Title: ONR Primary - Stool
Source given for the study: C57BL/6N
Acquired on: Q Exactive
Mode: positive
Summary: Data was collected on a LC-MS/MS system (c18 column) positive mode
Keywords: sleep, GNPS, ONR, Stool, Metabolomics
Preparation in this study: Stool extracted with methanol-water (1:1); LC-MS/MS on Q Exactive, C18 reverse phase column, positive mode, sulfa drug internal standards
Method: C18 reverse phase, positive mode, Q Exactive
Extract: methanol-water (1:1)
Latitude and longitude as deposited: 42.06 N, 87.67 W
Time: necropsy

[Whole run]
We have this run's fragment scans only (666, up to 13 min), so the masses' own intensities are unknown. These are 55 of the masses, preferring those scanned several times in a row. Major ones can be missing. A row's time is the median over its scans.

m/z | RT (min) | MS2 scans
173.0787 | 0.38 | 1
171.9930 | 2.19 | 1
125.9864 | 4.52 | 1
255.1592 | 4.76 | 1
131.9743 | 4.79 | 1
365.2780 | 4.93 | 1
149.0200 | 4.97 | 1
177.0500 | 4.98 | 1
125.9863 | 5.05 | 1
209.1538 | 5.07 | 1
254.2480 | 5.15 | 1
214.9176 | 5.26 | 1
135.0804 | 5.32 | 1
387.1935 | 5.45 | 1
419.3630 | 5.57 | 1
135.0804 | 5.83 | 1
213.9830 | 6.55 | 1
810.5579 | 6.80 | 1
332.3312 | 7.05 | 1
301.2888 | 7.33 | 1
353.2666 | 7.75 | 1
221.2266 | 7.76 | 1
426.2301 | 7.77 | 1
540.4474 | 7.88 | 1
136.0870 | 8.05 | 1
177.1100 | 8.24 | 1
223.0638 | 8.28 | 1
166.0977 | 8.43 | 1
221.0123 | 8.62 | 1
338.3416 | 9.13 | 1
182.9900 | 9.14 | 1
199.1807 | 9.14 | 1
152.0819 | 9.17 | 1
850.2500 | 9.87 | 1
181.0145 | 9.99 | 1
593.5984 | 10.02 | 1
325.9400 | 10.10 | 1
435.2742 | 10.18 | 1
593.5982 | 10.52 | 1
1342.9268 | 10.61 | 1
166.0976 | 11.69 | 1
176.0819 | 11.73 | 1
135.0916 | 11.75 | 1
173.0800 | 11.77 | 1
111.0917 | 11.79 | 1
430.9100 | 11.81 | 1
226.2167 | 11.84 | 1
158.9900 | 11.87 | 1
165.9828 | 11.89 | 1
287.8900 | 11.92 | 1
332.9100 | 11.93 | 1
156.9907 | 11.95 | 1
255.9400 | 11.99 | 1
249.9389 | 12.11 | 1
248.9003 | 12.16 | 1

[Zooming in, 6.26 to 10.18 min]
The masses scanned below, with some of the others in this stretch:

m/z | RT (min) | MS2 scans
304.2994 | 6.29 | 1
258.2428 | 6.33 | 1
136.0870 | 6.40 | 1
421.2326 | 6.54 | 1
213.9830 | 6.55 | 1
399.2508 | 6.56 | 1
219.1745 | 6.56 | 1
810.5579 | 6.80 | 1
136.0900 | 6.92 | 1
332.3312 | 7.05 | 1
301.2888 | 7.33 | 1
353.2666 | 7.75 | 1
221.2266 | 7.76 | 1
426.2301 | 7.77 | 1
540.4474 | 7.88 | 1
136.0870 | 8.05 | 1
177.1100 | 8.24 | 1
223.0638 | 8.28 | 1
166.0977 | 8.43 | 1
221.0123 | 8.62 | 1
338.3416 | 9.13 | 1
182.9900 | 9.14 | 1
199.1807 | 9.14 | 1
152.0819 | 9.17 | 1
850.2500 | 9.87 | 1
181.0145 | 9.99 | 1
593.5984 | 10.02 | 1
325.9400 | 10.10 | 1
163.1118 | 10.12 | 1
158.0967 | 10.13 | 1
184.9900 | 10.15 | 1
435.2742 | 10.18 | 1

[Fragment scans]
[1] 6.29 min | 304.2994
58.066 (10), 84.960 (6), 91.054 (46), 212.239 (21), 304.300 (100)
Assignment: Benzododecinium, CCCCCCCCCCCC[N+](C)(C)Cc1ccccc1 or a close isomer (C21H38N, [M]+). (p = 0.97). Likely class: Benzene and substituted derivatives.
Annotated peaks:
- 58.066 = C3H8N+
- 91.054 = C7H7+
- 212.239 = C14H30N+ (loss of C7H8)
- 304.300 = precursor

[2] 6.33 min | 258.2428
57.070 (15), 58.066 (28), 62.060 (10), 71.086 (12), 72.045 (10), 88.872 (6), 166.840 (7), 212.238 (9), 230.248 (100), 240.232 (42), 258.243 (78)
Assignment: C15H32NO2+; most likely C15H31NO2 as [M+H]+. No structure assigned. (p = 0.92).
Candidates for C15H31NO2 [M+H]+, with the chance of each:
- 20% CCCCCCCCCCCCN(C=O)CCO (in silico)
- 80% none of these
Annotated peaks:
- 57.070 = C4H9+
- 58.066 = C3H8N+
- 62.060 = C2H8NO+
- 71.086 = C5H11+
- 72.045 = C3H6NO+
- 212.238 = C14H30N+ (loss of CH2O2)
- 230.248 = C14H32NO+ (loss of CO)
- 240.232 = C15H30NO+ (loss of H2O)
- 258.243 = precursor

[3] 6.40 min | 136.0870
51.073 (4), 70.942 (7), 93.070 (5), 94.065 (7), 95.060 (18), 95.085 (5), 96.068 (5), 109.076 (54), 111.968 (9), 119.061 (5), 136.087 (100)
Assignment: The ion is C7H10N3+. (p = 1.00).
Annotated peaks:
- 94.065 = C6H8N+ (loss of CH2N2)
- 95.060 = C5H7N2+ (loss of C2H3N)
- 109.076 = C6H9N2+ (loss of HCN)
- 119.061 = C7H7N2+ (loss of NH3)
- 136.087 = precursor

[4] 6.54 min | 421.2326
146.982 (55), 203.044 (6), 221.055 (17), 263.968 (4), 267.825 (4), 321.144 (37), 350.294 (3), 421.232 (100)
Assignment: C18H39NaO7P+; most likely C18H39O7P as [M+Na]+. No structure assigned. (p = 1.00). Likely class: Organic phosphoric acids and derivatives.
Candidates for C18H39O7P [M+Na]+, with the chance of each:
- 17% Tri(butoxyethyl)phosphate, CCCCOCCOP(=O)(OCCOCCCC)OCCOCCCC
- 83% none of these
Annotated peaks:
- 146.982 = C2H5NaO4P+
- 203.044 = C6H13NaO4P+
- 221.055 = C6H15NaO5P+
- 321.144 = C12H27NaO6P+
- 421.232 = precursor

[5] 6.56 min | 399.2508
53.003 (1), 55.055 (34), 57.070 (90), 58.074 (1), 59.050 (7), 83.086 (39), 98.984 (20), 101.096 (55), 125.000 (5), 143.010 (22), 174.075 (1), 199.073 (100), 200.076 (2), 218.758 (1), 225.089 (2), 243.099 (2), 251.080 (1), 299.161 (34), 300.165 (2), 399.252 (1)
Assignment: Elutes with scan 4, and the two masses fit one molecule, C18H39O7P, as [M+Na]+ there and [M+H]+ here. C18H39O7P, seen as [M+H]+; assigned to Tri(butoxyethyl)phosphate, CCCCOCCOP(=O)(OCCOCCCC)OCCOCCCC. (p = 0.97). Likely class: Organic phosphoric acids and derivatives.
Candidates for C18H39O7P [M+H]+, with the chance of each:
- 97% Tri(butoxyethyl)phosphate, CCCCOCCOP(=O)(OCCOCCCC)OCCOCCCC
- 3% none of these
Annotated peaks:
- 55.055 = C4H7+
- 57.070 = C4H9+ (piece *CCCC)
- 59.050 = C3H7O+
- 83.086 = C6H11+
- 98.984 = H4O4P+
- 101.096 = C6H13O+ (piece *CCOCCCC)
- 125.000 = C2H6O4P+
- 143.010 = C2H8O5P+
- 199.073 = C6H16O5P+
- 299.161 = C12H28O6P+ (piece *OP(=O)(OCCOCCCC)OCCOCCCC)
- 399.252 = precursor

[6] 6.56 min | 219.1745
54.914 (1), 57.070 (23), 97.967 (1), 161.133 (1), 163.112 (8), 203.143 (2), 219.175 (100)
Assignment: C15H23O+; most likely C15H22O as [M+H]+. No structure assigned. (p = 0.93).
Candidates, with the chance of each:
- 35% 3,5-Di-tert-butylbenzaldehyde, CC(C)(C)c1cc(C=O)cc(C(C)(C)C)c1 as [M+H]+
- 8% 3,5-Di-tert-butyl-4-hydroxybenzyl alcohol, CC(C)(C)c1cc(CO)cc(C(C)(C)C)c1O as [M+H-H2O]+
- 57% none of these
Annotated peaks:
- 57.070 = C4H9+
- 161.133 = C12H17+ (loss of C3H6O)
- 163.112 = C11H15O+ (loss of C4H8)
- 203.143 = C14H19O+ (loss of CH4)
- 219.175 = precursor

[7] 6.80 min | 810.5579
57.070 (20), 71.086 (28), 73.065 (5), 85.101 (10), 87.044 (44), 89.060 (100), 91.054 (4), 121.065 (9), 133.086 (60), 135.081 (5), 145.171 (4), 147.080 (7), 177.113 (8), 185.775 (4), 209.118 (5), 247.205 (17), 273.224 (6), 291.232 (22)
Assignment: C41H80NO14+; most likely C41H76O14 as [M+NH4]+. No structure assigned. (p = 0.93).
Candidates for C41H76O14 [M+NH4]+, with the chance of each:
- 46% CCCCCCCCCc1ccc(OCCOCCOCCOCCOCCOCCOCCOCCOCCOCCOCCOCCOCCO)cc1
- 7% CCCCCCC(C)(C)c1ccc(OCCOCCOCCOCCOCCOCCOCCOCCOCCOCCOCCOCCOCCO)cc1
- 5% CCC(C)CCC(CC)c1ccc(OCCOCCOCCOCCOCCOCCOCCOCCOCCOCCOCCOCCOCCO)cc1
- 4% CCCCCC(C)(CC)c1ccc(OCCOCCOCCOCCOCCOCCOCCOCCOCCOCCOCCOCCOCCO)cc1
- 38% none of these
Annotated peaks:
- 57.070 = C4H9+
- 71.086 = C5H11+
- 73.065 = C4H9O+
- 85.101 = C6H13+
- 87.044 = C4H7O2+
- 89.060 = C4H9O2+
- 121.065 = C8H9O+
- 133.086 = C6H13O3+
- 135.081 = C9H11O+
- 147.080 = C10H11O+
- 177.113 = C8H17O4+
- 209.118 = C12H17O3+
- 247.205 = C17H27O+
- 291.232 = C19H31O2+

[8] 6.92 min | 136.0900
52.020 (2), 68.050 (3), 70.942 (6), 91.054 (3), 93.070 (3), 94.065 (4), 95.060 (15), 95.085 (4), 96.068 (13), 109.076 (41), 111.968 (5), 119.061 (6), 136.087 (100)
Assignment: The ion is C7H10N3+. (p = 0.92).
Annotated peaks:
- 68.050 = C4H6N+ (loss of C3H4N2)
- 94.065 = C6H8N+ (loss of CH2N2)
- 95.060 = C5H7N2+ (loss of C2H3N)
- 109.076 = C6H9N2+ (loss of HCN)
- 119.061 = C7H7N2+ (loss of NH3)
- 136.087 = precursor

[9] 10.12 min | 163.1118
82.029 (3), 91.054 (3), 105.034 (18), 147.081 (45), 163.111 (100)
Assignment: C11H15O+; most likely C11H14O as [M+H]+. No structure assigned. (p = 0.81).
Annotated peaks:
- 91.054 = C7H7+ (loss of C4H8O)
- 105.034 = C7H5O+ (loss of C4H10)
- 147.081 = C10H11O+ (loss of CH4)
- 163.111 = precursor

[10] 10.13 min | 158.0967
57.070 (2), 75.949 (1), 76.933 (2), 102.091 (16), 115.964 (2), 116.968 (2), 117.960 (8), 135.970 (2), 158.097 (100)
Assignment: Likely inorganic or metal-containing ion. This scan alone may not settle the call. (p = 0.76)

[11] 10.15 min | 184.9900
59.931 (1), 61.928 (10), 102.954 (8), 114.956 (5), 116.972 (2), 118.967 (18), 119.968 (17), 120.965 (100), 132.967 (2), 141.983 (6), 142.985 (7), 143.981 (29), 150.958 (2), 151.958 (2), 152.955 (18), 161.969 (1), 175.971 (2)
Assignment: Likely inorganic or metal-containing ion. (p = 0.80)

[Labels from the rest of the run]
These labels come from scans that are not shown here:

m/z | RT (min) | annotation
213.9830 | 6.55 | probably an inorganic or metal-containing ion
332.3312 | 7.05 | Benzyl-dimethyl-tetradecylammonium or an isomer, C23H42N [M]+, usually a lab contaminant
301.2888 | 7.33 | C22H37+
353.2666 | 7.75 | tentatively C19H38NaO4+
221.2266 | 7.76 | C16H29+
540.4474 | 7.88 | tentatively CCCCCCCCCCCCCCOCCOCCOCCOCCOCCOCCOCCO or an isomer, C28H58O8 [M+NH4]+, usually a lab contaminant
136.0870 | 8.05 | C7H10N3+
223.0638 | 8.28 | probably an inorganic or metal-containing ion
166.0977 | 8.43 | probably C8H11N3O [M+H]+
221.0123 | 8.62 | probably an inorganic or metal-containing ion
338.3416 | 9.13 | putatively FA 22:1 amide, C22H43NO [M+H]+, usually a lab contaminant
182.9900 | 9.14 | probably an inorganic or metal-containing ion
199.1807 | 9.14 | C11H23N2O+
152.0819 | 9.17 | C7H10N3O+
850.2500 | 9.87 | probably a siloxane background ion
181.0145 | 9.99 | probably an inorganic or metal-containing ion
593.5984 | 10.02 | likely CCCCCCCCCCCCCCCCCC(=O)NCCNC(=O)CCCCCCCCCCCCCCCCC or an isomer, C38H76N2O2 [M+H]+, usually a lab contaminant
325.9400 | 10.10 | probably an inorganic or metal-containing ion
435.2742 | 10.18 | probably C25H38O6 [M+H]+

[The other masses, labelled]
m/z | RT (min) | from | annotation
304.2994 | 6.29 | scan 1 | Benzododecinium or an isomer, C21H38N [M]+, usually a lab contaminant
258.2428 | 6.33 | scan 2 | probably C15H31NO2 [M+H]+
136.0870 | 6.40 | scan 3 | C7H10N3+
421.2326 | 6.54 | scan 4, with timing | probably [M+Na]+ of the molecule that gives 399.2508 (Tri(butoxyethyl)phosphate), usually a lab contaminant
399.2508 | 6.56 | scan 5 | Tri(butoxyethyl)phosphate, C18H39O7P [M+H]+, usually a lab contaminant
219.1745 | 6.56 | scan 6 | probably C15H22O [M+H]+
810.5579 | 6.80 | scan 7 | probably C41H76O14 [M+NH4]+
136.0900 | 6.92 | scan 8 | C7H10N3+
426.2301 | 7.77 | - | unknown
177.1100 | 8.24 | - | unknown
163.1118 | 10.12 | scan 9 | probably C11H14O [M+H]+
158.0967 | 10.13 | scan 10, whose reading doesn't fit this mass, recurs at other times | unknown (perhaps background, or a peak's tail)
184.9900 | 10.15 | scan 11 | probably an inorganic or metal-containing ion

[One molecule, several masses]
- At 6.56 min, 2 masses probably come from one molecule, Tri(butoxyethyl)phosphate (C18H39O7P), usually a lab contaminant: 399.2508 [M+H]+ and 421.2326 [M+Na]+.